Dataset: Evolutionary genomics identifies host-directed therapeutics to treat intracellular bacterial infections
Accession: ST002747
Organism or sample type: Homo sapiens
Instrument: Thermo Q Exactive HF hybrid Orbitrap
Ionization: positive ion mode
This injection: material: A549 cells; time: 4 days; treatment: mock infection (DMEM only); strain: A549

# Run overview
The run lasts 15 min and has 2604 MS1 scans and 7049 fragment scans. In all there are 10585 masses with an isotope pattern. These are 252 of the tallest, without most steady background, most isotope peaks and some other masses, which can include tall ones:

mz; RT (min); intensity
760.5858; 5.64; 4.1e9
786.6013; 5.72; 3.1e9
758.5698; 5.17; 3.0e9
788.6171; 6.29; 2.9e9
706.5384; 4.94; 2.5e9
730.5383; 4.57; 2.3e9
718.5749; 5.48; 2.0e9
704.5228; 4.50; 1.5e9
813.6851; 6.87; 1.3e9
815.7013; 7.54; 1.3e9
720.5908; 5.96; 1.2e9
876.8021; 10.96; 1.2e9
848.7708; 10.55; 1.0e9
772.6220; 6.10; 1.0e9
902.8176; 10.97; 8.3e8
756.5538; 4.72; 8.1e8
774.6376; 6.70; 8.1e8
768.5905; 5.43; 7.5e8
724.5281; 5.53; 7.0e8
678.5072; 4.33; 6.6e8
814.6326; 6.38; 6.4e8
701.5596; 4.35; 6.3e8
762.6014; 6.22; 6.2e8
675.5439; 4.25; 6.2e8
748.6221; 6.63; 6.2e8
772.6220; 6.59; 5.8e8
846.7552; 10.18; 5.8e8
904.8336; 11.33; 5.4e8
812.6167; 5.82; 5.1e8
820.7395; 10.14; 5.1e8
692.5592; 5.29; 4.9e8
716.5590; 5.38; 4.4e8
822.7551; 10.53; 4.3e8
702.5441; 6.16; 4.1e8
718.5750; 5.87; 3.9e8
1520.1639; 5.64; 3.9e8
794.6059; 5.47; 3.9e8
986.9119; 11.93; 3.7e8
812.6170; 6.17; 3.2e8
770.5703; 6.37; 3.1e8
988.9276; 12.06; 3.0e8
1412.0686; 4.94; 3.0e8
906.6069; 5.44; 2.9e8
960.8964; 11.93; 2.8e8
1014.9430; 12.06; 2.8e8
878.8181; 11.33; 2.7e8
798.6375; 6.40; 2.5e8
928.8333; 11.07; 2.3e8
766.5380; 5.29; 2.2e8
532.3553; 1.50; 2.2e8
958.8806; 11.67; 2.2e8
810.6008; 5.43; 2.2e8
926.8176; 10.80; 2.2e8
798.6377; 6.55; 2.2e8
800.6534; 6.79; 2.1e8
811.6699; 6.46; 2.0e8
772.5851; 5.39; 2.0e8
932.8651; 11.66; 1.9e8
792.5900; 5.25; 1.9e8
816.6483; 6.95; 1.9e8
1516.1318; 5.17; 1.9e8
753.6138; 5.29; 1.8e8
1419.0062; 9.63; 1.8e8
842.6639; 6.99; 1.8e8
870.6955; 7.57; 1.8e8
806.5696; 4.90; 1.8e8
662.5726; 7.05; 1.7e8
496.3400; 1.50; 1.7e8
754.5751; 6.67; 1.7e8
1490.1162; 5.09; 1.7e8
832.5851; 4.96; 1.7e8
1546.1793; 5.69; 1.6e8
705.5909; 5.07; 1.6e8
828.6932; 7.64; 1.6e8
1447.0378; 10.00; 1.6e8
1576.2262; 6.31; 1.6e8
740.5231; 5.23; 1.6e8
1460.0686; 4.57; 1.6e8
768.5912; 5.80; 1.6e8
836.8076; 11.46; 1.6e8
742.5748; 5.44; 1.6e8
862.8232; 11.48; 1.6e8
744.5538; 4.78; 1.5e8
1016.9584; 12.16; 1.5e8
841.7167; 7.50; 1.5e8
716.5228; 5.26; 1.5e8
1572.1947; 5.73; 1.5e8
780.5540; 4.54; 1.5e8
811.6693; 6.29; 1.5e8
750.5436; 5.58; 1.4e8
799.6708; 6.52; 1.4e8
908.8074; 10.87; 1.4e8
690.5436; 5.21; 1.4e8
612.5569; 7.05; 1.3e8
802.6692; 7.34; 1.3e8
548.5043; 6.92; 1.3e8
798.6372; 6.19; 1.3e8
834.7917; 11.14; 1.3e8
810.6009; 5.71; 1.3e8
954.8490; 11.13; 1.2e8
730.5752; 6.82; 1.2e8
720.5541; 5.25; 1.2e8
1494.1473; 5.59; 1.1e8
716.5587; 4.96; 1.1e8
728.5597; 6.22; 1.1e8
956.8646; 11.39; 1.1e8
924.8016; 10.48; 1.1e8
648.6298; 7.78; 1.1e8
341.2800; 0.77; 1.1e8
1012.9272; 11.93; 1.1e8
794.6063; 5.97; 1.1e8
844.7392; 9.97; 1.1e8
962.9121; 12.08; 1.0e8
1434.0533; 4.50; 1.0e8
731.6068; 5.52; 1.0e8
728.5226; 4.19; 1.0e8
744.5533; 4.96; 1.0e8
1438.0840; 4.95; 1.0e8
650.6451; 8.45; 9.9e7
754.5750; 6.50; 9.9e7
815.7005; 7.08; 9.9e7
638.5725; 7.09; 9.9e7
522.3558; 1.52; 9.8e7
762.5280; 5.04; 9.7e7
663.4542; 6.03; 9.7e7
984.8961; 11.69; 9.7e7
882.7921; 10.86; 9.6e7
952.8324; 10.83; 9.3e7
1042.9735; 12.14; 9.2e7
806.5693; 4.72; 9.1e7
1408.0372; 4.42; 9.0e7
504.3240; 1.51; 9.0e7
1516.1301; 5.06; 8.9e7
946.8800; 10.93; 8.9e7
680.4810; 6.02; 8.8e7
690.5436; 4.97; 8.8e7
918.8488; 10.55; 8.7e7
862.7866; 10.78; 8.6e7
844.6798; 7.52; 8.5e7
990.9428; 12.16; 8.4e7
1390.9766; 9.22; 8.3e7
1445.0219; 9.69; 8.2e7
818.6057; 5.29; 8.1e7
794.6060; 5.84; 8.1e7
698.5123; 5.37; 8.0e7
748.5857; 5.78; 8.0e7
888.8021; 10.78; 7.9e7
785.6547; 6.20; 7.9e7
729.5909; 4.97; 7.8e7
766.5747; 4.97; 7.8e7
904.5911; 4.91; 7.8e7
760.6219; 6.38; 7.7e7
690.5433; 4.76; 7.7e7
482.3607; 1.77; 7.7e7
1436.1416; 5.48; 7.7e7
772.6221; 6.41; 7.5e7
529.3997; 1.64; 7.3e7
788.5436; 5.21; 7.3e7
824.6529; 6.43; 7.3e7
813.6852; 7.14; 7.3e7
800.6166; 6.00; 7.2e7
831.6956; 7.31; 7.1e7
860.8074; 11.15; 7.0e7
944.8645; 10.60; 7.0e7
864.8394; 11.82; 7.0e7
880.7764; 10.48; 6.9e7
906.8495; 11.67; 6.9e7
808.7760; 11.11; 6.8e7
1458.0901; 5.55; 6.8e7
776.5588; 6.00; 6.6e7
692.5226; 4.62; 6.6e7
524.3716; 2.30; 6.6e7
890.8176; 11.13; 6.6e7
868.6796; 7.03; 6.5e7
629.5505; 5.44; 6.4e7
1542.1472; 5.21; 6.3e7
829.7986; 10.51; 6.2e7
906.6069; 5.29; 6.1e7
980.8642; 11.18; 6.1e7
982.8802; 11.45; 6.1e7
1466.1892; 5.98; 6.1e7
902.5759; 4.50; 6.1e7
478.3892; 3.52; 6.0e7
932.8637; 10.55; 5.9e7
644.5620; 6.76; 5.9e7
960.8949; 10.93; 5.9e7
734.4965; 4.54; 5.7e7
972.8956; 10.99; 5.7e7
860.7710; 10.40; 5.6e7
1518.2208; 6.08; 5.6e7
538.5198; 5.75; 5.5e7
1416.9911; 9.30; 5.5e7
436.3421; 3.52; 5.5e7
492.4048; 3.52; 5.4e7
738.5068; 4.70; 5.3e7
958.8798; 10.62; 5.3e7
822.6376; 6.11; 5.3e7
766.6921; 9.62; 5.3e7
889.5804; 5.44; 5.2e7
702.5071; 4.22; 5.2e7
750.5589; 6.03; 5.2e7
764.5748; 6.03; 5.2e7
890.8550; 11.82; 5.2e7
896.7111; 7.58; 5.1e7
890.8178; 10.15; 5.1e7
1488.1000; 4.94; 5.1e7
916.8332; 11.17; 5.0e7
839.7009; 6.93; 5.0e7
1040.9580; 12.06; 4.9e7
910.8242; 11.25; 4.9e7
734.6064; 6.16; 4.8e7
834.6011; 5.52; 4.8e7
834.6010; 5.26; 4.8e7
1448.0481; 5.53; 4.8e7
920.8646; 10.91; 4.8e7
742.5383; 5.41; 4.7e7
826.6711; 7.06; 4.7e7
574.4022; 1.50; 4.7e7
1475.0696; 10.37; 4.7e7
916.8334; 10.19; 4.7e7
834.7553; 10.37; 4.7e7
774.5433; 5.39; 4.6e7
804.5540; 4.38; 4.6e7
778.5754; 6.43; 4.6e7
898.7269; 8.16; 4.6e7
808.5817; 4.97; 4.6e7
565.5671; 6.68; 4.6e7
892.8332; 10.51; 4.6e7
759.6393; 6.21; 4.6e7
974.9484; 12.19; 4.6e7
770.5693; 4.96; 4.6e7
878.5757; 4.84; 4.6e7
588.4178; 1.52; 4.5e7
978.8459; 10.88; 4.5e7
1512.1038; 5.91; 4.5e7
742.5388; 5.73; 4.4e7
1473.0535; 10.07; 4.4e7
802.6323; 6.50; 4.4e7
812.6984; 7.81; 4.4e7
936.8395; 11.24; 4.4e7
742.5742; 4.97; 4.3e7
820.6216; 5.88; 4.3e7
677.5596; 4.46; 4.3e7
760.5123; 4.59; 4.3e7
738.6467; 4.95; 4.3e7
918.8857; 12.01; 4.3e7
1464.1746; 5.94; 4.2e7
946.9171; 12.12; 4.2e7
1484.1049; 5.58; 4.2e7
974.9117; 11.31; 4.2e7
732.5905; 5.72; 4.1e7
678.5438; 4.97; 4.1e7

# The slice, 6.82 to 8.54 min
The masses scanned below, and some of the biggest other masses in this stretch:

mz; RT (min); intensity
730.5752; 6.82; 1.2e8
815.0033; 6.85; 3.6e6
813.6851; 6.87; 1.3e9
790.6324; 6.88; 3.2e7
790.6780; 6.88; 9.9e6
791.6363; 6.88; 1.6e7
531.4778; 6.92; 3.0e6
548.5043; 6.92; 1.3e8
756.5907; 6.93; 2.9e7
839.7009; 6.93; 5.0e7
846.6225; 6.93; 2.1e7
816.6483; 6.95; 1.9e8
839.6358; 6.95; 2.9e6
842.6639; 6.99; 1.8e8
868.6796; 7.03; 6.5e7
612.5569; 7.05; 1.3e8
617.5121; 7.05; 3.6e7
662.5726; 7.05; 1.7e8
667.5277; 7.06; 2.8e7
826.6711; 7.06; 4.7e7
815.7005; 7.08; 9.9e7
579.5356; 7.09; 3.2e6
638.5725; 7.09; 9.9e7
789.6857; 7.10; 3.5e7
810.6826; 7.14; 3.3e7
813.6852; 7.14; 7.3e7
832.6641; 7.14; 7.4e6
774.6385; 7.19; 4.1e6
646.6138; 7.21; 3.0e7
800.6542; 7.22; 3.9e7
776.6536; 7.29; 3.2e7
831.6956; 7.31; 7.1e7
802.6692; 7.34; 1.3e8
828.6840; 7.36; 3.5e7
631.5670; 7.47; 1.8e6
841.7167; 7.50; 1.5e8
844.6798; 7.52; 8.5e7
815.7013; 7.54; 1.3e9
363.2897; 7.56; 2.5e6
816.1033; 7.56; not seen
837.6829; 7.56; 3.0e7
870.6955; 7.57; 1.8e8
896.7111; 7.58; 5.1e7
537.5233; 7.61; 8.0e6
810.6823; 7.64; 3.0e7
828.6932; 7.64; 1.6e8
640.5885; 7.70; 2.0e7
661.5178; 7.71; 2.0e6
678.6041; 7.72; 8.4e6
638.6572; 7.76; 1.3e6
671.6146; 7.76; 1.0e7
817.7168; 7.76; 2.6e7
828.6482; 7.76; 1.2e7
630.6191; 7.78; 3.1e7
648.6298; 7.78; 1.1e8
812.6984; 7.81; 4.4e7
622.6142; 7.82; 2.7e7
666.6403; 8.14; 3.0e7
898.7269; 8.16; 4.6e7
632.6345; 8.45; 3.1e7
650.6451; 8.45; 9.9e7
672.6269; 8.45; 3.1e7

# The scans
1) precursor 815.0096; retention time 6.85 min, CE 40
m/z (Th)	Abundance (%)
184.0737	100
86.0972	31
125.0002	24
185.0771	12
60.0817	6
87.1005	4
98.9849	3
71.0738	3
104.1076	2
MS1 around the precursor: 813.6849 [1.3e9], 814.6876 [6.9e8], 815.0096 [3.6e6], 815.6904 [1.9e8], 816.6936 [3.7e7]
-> By mass alone: 86.0972 C5H12N+, 60.0817 C3H10N+. The spectrum may be mixed.

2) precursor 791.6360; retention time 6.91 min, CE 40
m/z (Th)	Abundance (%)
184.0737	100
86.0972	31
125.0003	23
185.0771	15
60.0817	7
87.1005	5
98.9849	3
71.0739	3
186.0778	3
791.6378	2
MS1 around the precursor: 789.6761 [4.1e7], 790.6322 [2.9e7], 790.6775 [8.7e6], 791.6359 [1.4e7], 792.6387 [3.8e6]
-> Ion formula C44H89NO8P+; adduct and structure open. (p = 0.98) Likely class: Glycerophospholipids. What was isolated is the M+1 isotope of that ion.

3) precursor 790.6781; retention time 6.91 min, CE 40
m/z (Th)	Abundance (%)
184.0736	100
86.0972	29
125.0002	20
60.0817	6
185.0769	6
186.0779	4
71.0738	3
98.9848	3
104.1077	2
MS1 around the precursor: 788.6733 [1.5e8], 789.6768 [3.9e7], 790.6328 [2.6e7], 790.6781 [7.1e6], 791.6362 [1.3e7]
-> By mass alone: 86.0972 C5H12N+, 60.0817 C3H10N+. The spectrum may be mixed.

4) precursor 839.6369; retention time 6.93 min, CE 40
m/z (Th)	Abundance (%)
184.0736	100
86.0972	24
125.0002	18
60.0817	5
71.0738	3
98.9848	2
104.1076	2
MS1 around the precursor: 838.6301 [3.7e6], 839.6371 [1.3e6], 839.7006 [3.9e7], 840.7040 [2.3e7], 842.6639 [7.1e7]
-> By mass alone: 86.0972 C5H12N+, 60.0817 C3H10N+. The spectrum may be mixed.

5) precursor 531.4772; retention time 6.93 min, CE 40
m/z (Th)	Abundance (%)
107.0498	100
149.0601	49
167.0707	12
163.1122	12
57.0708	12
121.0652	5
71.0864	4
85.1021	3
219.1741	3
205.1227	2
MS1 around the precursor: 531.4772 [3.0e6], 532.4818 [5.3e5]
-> Likely Irganox 1076, CCCCCCCCCCCCCCCCCCOC(=O)CCc1cc(C(C)(C)C)c(O)c(C(C)(C)C)c1 or a close isomer (C35H62O3, [M+H]+). (p = 0.77). Likely class: Fatty Acyls.
Peak assignments: m/z 57.0708 C4H9+ | m/z 71.0864 C5H11+ | m/z 107.0498 C7H7O+ | m/z 121.0652 C8H9O+ | m/z 149.0601 C9H9O2+ | m/z 163.1122 C11H15O+ | m/z 167.0707 C9H11O3+

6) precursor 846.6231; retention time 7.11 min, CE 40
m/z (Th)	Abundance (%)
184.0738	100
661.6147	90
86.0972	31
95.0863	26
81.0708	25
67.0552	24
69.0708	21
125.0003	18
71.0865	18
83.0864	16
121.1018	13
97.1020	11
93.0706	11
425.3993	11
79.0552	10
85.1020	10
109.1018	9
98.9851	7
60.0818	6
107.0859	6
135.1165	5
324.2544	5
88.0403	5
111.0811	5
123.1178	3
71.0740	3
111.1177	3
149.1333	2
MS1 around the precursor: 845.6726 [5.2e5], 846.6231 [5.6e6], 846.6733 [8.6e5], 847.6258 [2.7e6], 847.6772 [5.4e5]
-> Lipid: PS 40:1 (C46H88NO10P, [M+H]+).
Peak assignments: m/z 67.0552 C5H7+ | m/z 69.0708 C5H9+ | m/z 71.0865 C5H11+ | m/z 79.0552 C6H7+ | m/z 81.0708 C6H9+ | m/z 83.0864 C6H11+ | m/z 85.1020 C6H13+ | m/z 88.0403 C3H6NO2+ | m/z 93.0706 C7H9+ | m/z 95.0863 C7H11+ | m/z 97.1020 C7H13+ | m/z 98.9851 H4O4P+ | m/z 107.0859 C8H11+ | m/z 109.1018 C8H13+ | m/z 111.0811 C7H11O+ | m/z 121.1018 C9H13+ | m/z 324.2544 C19H34NO3+

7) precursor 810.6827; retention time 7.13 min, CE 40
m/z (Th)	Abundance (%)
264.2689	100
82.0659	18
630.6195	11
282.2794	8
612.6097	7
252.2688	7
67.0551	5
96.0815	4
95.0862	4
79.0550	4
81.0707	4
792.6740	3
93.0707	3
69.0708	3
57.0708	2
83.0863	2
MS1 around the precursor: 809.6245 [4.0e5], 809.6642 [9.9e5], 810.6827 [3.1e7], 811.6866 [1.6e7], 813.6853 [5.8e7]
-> hexosylceramide; HexCer 18:1;O2/24:1; C48H91NO8; [M+H]+.
Peak assignments: m/z 67.0551 C5H7+ | m/z 82.0659 C5H8N+ | m/z 96.0815 C6H10N+

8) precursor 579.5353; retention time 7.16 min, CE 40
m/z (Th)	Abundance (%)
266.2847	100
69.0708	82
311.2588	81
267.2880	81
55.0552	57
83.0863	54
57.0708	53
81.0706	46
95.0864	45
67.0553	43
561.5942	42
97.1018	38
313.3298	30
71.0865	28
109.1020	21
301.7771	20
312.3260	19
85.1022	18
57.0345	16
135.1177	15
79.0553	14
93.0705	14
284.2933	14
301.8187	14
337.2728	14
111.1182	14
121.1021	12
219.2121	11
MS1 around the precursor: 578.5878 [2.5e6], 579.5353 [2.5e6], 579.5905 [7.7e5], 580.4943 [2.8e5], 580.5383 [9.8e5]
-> By mass alone: 135.1177 C10H15+, 121.1021 C9H13+, 109.1020 C8H13+, 97.1018 C7H13+, 95.0864 C7H11+, 93.0705 C7H9+, 85.1022 C6H13+, 83.0863 C6H11+, 81.0706 C6H9+, 79.0553 C6H7+, 71.0865 C5H11+, 69.0708 C5H9+, 57.0708 C4H9+.

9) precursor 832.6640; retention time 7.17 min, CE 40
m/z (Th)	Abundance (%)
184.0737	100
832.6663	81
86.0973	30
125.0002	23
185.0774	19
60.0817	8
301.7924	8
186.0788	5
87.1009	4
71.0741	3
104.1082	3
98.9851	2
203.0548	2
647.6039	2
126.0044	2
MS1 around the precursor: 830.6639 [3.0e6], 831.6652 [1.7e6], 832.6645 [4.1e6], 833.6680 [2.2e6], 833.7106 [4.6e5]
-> Comes out with scan 7, and the two masses fit one molecule, C48H91NO8, as [M+H]+ there and [M+Na]+ here. Without that clue: By mass alone: 86.0973 C5H12N+, 60.0817 C3H10N+.

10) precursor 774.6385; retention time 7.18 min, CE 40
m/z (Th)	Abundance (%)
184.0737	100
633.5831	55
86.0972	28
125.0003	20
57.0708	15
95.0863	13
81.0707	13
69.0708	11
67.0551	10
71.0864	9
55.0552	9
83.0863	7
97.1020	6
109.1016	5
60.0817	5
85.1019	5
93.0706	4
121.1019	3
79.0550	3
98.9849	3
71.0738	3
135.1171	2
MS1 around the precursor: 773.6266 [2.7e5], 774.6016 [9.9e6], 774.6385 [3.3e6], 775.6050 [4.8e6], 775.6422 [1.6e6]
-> A weak lead: PC O-36:1, C44H88NO7P, [M+H]+. A better scan would help confirm this. (p = 0.69) The spectrum may be mixed.
Peak assignments: m/z 55.0552 C4H7+ | m/z 57.0708 C4H9+ | m/z 60.0817 C3H10N+ | m/z 67.0551 C5H7+ | m/z 69.0708 C5H9+ | m/z 71.0864 C5H11+ | m/z 81.0707 C6H9+ | m/z 83.0863 C6H11+ | m/z 85.1019 C6H13+ | m/z 86.0972 C5H12N+ | m/z 95.0863 C7H11+ | m/z 97.1020 C7H13+ | m/z 109.1016 C8H13+ | m/z 125.0003 C2H6O4P+ | m/z 184.0737 C5H15NO4P+

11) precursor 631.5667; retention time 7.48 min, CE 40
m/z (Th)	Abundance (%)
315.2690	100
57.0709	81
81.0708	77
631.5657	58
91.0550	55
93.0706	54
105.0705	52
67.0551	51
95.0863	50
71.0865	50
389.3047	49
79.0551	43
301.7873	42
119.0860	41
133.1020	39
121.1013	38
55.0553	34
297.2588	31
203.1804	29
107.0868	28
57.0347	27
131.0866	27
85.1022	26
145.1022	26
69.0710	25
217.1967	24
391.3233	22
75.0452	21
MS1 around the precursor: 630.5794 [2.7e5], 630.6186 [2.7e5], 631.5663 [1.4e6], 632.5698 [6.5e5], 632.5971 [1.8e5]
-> By mass alone: 145.1022 C11H13+, 133.1020 C10H13+, 131.0866 C10H11+, 119.0860 C9H11+, 107.0868 C8H11+, 105.0705 C8H9+, 95.0863 C7H11+, 93.0706 C7H9+, 91.0550 C7H7+, 85.1022 C6H13+, 81.0708 C6H9+, 79.0551 C6H7+, 71.0865 C5H11+, 67.0551 C5H7+. Often a marker: 91.0550 (benzyl or tropylium); isomers are possible.

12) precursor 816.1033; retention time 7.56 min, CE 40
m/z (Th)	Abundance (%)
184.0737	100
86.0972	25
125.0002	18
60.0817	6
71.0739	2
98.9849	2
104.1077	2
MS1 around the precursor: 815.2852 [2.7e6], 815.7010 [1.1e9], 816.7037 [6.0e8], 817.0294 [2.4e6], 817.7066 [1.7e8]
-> By mass alone: 86.0972 C5H12N+, 60.0817 C3H10N+.

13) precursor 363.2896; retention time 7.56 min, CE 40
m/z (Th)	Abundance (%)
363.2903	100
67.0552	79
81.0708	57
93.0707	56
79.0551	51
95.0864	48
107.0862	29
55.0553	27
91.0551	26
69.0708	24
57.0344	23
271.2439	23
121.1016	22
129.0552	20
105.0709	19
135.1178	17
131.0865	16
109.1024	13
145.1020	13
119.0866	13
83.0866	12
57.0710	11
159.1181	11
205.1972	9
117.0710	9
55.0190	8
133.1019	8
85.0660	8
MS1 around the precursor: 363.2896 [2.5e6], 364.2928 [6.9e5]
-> Ion C23H39O3+, likely [M+H-H2O]+ of C23H40O4; structure open. (p = 0.74).
Peak assignments: m/z 55.0190 C3H3O+ | m/z 55.0553 C4H7+ | m/z 57.0344 C3H5O+ | m/z 57.0710 C4H9+ | m/z 67.0552 C5H7+ | m/z 69.0708 C5H9+ | m/z 79.0551 C6H7+ | m/z 81.0708 C6H9+ | m/z 83.0866 C6H11+ | m/z 85.0660 C5H9O+ | m/z 91.0551 C7H7+ | m/z 93.0707 C7H9+ | m/z 95.0864 C7H11+ | m/z 105.0709 C8H9+ | m/z 107.0862 C8H11+ | m/z 109.1024 C8H13+ | m/z 117.0710 C9H9+ | m/z 119.0866 C9H11+ | m/z 121.1016 C9H13+ | m/z 129.0552 C6H9O3+ | m/z 131.0865 C10H11+ | m/z 133.1019 C10H13+ | m/z 135.1178 C10H15+ | m/z 145.1020 C11H13+ | m/z 159.1181 C12H15+ | m/z 205.1972 C15H25+ | m/z 271.2439 C20H31+ | m/z 363.2903 C23H39O3+ (precursor)

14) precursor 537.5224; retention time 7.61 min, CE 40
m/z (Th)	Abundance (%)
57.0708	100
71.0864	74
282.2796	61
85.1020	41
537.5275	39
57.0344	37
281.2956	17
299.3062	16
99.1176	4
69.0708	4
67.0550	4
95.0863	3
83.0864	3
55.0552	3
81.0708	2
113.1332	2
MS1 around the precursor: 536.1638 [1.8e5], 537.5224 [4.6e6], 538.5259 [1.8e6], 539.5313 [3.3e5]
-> Tentative composition C35H69O3+. (p = 0.60).
Peak assignments: m/z 57.0344 C3H5O+ | m/z 57.0708 C4H9+ | m/z 71.0864 C5H11+ | m/z 85.1020 C6H13+ | m/z 99.1176 C7H15+ | m/z 537.5275 C35H69O3+ (precursor)

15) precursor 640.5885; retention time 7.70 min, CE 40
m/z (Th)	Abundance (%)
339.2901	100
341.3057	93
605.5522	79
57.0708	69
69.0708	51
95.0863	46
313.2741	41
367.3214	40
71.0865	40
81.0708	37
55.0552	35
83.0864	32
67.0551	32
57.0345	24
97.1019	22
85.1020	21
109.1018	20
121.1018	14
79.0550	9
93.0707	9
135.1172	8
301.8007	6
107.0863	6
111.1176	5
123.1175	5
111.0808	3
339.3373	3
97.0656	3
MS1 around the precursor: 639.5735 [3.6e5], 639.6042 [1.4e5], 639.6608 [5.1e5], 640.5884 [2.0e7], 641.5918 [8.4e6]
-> [M+NH4]+ of DG 36:1, C39H74O5 (rule-based lipid annotation). Only the total of carbons and double bonds is known.
Peak assignments: m/z 55.0552 C4H7+ | m/z 57.0345 C3H5O+ | m/z 57.0708 C4H9+ | m/z 67.0551 C5H7+ | m/z 69.0708 C5H9+ | m/z 71.0865 C5H11+ | m/z 79.0550 C6H7+ | m/z 81.0708 C6H9+ | m/z 83.0864 C6H11+ | m/z 85.1020 C6H13+ | m/z 93.0707 C7H9+ | m/z 95.0863 C7H11+ | m/z 97.1019 C7H13+ | m/z 107.0863 C8H11+ | m/z 109.1018 C8H13+ | m/z 111.1176 C8H15+ | m/z 121.1018 C9H13+ | m/z 123.1175 C9H15+ | m/z 135.1172 C10H15+

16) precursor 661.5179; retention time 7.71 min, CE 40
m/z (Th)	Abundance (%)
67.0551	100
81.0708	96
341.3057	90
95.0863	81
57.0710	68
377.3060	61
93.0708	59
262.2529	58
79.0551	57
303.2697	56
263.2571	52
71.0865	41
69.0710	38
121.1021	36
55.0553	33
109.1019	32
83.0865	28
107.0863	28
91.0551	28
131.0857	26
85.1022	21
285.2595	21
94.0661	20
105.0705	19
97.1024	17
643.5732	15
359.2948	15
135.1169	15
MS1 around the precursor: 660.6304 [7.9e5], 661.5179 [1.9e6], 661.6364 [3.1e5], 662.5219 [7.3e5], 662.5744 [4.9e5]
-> Appears at about the same time as scan 15, and the two masses fit one molecule, C39H74O5, as [M+NH4]+ there and [M+K]+ here. That would make the ion C39H74KO5+.
Peak assignments: m/z 55.0553 C4H7+ | m/z 57.0710 C4H9+ | m/z 67.0551 C5H7+ | m/z 69.0710 C5H9+ | m/z 71.0865 C5H11+ | m/z 79.0551 C6H7+ | m/z 81.0708 C6H9+ | m/z 83.0865 C6H11+ | m/z 85.1022 C6H13+ | m/z 91.0551 C7H7+ | m/z 93.0708 C7H9+ | m/z 95.0863 C7H11+ | m/z 97.1024 C7H13+ | m/z 105.0705 C8H9+ | m/z 107.0863 C8H11+ | m/z 109.1019 C8H13+ | m/z 121.1021 C9H13+ | m/z 131.0857 C10H11+ | m/z 135.1169 C10H15+ | m/z 285.2595 C21H33+ | m/z 303.2697 C21H35O+

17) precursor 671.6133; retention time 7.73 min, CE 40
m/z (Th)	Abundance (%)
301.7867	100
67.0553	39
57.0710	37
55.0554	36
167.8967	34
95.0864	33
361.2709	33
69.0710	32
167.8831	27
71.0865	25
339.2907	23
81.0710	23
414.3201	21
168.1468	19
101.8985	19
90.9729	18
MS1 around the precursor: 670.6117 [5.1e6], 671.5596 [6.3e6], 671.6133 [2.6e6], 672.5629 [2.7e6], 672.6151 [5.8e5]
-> By mass alone: 95.0864 C7H11+, 81.0710 C6H9+, 71.0865 C5H11+. The spectrum may be mixed.

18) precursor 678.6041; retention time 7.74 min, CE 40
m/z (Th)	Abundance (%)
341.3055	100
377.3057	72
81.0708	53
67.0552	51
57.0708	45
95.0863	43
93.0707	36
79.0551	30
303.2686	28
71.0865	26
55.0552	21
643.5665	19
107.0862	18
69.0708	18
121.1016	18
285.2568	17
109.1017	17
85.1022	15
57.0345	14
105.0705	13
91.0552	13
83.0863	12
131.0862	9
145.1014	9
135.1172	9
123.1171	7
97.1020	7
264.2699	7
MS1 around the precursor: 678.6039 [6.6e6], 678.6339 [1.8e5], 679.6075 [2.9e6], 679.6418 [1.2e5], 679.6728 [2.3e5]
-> Level 3: DG 18:0_21:3 | C42H76O5 | [M+NH4]+. Double-bond positions are not determined.
Peak assignments: m/z 55.0552 C4H7+ | m/z 57.0345 C3H5O+ | m/z 57.0708 C4H9+ | m/z 67.0552 C5H7+ | m/z 69.0708 C5H9+ | m/z 71.0865 C5H11+ | m/z 79.0551 C6H7+ | m/z 81.0708 C6H9+ | m/z 83.0863 C6H11+ | m/z 85.1022 C6H13+ | m/z 91.0552 C7H7+ | m/z 93.0707 C7H9+ | m/z 95.0863 C7H11+ | m/z 97.1020 C7H13+ | m/z 105.0705 C8H9+ | m/z 107.0862 C8H11+ | m/z 109.1017 C8H13+ | m/z 121.1016 C9H13+ | m/z 123.1171 C9H15+ | m/z 131.0862 C10H11+ | m/z 135.1172 C10H15+ | m/z 145.1014 C11H13+ | m/z 264.2699 C18H34N+

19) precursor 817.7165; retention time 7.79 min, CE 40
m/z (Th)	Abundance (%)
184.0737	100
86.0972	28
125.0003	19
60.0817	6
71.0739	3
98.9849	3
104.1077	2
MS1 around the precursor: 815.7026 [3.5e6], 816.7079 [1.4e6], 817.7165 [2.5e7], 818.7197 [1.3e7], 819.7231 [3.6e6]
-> Level 3: SM 42:0;O2 | C47H97N2O6P | [M+H]+. Only the total of carbons and double bonds is known.
Peak assignments: m/z 60.0817 C3H10N+ | m/z 86.0972 C5H12N+ | m/z 125.0003 C2H6O4P+ | m/z 184.0737 C5H15NO4P+

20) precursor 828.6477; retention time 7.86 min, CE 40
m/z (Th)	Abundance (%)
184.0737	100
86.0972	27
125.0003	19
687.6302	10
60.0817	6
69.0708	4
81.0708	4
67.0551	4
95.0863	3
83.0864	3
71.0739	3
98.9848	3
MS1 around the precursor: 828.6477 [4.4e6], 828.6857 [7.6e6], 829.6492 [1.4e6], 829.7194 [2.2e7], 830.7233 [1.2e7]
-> Ion formula C47H91NO8P+; adduct and structure open. (p = 1.00). Likely class: Glycerophospholipids.
Peak assignments: m/z 60.0817 C3H10N+ | m/z 69.0708 C5H9+ | m/z 86.0972 C5H12N+ | m/z 125.0003 C2H6O4P+ | m/z 184.0737 C5H15NO4P+

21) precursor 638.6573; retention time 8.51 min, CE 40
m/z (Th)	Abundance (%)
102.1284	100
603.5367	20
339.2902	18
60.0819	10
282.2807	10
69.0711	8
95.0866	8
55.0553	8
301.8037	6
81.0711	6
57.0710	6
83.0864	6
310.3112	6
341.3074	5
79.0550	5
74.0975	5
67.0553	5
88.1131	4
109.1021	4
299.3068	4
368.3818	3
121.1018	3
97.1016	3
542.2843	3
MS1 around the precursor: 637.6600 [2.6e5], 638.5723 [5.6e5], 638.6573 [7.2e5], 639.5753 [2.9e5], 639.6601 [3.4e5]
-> Tentative formulas, best first: C40H84N3O2+ 0.13. By mass alone: 102.1284 C6H16N+, 95.0866 C7H11+, 83.0864 C6H11+.

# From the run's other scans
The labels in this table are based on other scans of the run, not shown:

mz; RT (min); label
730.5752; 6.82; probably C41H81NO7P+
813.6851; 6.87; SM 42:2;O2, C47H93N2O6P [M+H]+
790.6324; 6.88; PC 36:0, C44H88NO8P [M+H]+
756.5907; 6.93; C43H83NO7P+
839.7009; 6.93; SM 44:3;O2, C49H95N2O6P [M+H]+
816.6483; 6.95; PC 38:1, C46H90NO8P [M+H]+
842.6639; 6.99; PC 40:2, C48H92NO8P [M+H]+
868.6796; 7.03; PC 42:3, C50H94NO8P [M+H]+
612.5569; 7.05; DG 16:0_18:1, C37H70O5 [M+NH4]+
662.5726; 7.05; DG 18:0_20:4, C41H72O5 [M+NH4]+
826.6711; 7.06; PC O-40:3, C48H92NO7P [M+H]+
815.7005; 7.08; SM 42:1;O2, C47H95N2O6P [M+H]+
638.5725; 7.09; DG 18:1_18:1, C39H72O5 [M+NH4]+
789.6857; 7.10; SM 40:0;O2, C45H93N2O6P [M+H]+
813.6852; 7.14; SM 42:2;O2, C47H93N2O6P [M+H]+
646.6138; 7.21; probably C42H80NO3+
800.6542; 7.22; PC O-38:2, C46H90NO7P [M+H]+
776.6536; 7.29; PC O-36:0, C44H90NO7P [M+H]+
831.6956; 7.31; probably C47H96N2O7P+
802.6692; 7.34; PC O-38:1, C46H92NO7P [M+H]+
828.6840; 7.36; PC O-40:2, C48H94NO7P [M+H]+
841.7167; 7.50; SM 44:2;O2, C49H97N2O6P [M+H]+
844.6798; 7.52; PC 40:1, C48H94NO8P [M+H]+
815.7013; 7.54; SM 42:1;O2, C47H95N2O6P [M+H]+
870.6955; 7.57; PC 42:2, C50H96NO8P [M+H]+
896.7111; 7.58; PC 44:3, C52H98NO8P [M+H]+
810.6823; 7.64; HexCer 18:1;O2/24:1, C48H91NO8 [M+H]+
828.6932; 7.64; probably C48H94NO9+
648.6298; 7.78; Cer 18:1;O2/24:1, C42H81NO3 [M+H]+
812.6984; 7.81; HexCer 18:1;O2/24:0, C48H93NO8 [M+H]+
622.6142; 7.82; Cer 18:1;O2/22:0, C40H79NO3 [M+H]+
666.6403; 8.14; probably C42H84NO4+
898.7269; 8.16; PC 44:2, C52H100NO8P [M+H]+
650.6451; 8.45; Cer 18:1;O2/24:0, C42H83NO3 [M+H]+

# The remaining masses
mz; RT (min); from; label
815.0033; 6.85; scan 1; unknown
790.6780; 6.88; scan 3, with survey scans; probably an isotope peak of 787.6696
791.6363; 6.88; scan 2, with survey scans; probably an isotope peak of 790.6324
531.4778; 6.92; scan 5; likely Irganox 1076 or an isomer, C35H62O3 [M+H]+, usually a lab contaminant
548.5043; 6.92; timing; probably [M+NH4]+ of the molecule that gives 531.4778 (likely Irganox 1076 or an isomer), usually a lab contaminant
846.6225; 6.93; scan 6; PS 40:1, C46H88NO10P [M+H]+
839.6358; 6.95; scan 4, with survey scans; probably an isotope peak of 838.6302
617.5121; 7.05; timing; probably [M+Na]+ of the molecule that gives 612.5569 (DG 16:0_18:1)
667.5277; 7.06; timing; probably [M+Na]+ of the molecule that gives 662.5726 (DG 18:0_20:4)
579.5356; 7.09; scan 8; unknown
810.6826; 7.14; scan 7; HexCer 18:1;O2/24:1, C48H91NO8 [M+H]+
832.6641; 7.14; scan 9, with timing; probably [M+Na]+ of the molecule that gives 810.6826 (HexCer 18:1;O2/24:1)
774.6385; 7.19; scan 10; tentatively PC O-36:1, C44H88NO7P [M+H]+ (the spectrum may be mixed)
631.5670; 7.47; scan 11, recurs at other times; unknown (perhaps background, or a peak's tail)
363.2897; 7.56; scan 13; probably C23H40O4 [M+H-H2O]+
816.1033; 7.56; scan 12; unknown
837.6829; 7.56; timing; probably [M+Na]+ of the molecule that gives 815.7013 (SM 42:1;O2)
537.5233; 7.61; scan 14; tentatively C35H69O3+
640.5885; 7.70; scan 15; DG 36:1, C39H74O5 [M+NH4]+
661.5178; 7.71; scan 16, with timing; probably [M+K]+ of the molecule that gives 640.5885 (DG 36:1)
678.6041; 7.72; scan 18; DG 18:0_21:3, C42H76O5 [M+NH4]+
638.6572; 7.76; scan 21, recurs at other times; unknown (perhaps background, or a peak's tail)
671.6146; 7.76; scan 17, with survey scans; probably an isotope peak of 670.6116
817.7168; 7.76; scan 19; SM 42:0;O2, C47H97N2O6P [M+H]+
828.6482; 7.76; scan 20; C47H91NO8P+
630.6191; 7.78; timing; probably [M+H-H2O]+ of the molecule that gives 648.6298 (Cer 18:1;O2/24:1)
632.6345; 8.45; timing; probably [M+H-H2O]+ of the molecule that gives 650.6451 (Cer 18:1;O2/24:0)
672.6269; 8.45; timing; probably [M+Na]+ of the molecule that gives 650.6451 (Cer 18:1;O2/24:0)

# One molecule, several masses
- At 6.92 min, 2 masses probably come from one molecule, likely Irganox 1076 or an isomer (C35H62O3), usually a lab contaminant: 531.4778 [M+H]+ and 548.5043 [M+NH4]+.
- At 7.05 min, 2 masses probably come from one molecule, DG 18:0_20:4 (C41H72O5): 662.5726 [M+NH4]+ and 667.5277 [M+Na]+.
- At 7.05 min, 2 masses probably come from one molecule, DG 16:0_18:1 (C37H70O5): 612.5569 [M+NH4]+ and 617.5121 [M+Na]+.
- At 7.14 min, 2 masses probably come from one molecule, HexCer 18:1;O2/24:1 (C48H91NO8): 810.6826 [M+H]+ and 832.6641 [M+Na]+.
- At 7.54 min, 2 masses probably come from one molecule, SM 42:1;O2 (C47H95N2O6P): 815.7013 [M+H]+ and 837.6829 [M+Na]+.
- At 7.70 min, 2 masses probably come from one molecule, DG 36:1 (C39H74O5): 640.5885 [M+NH4]+ and 661.5178 [M+K]+.
- At 7.78 min, 2 masses probably come from one molecule, Cer 18:1;O2/24:1 (C42H81NO3): 648.6298 [M+H]+ and 630.6191 [M+H-H2O]+.
- At 8.45 min, 3 masses probably come from one molecule, Cer 18:1;O2/24:0 (C42H83NO3): 650.6451 [M+H]+, 672.6269 [M+Na]+ and 632.6345 [M+H-H2O]+.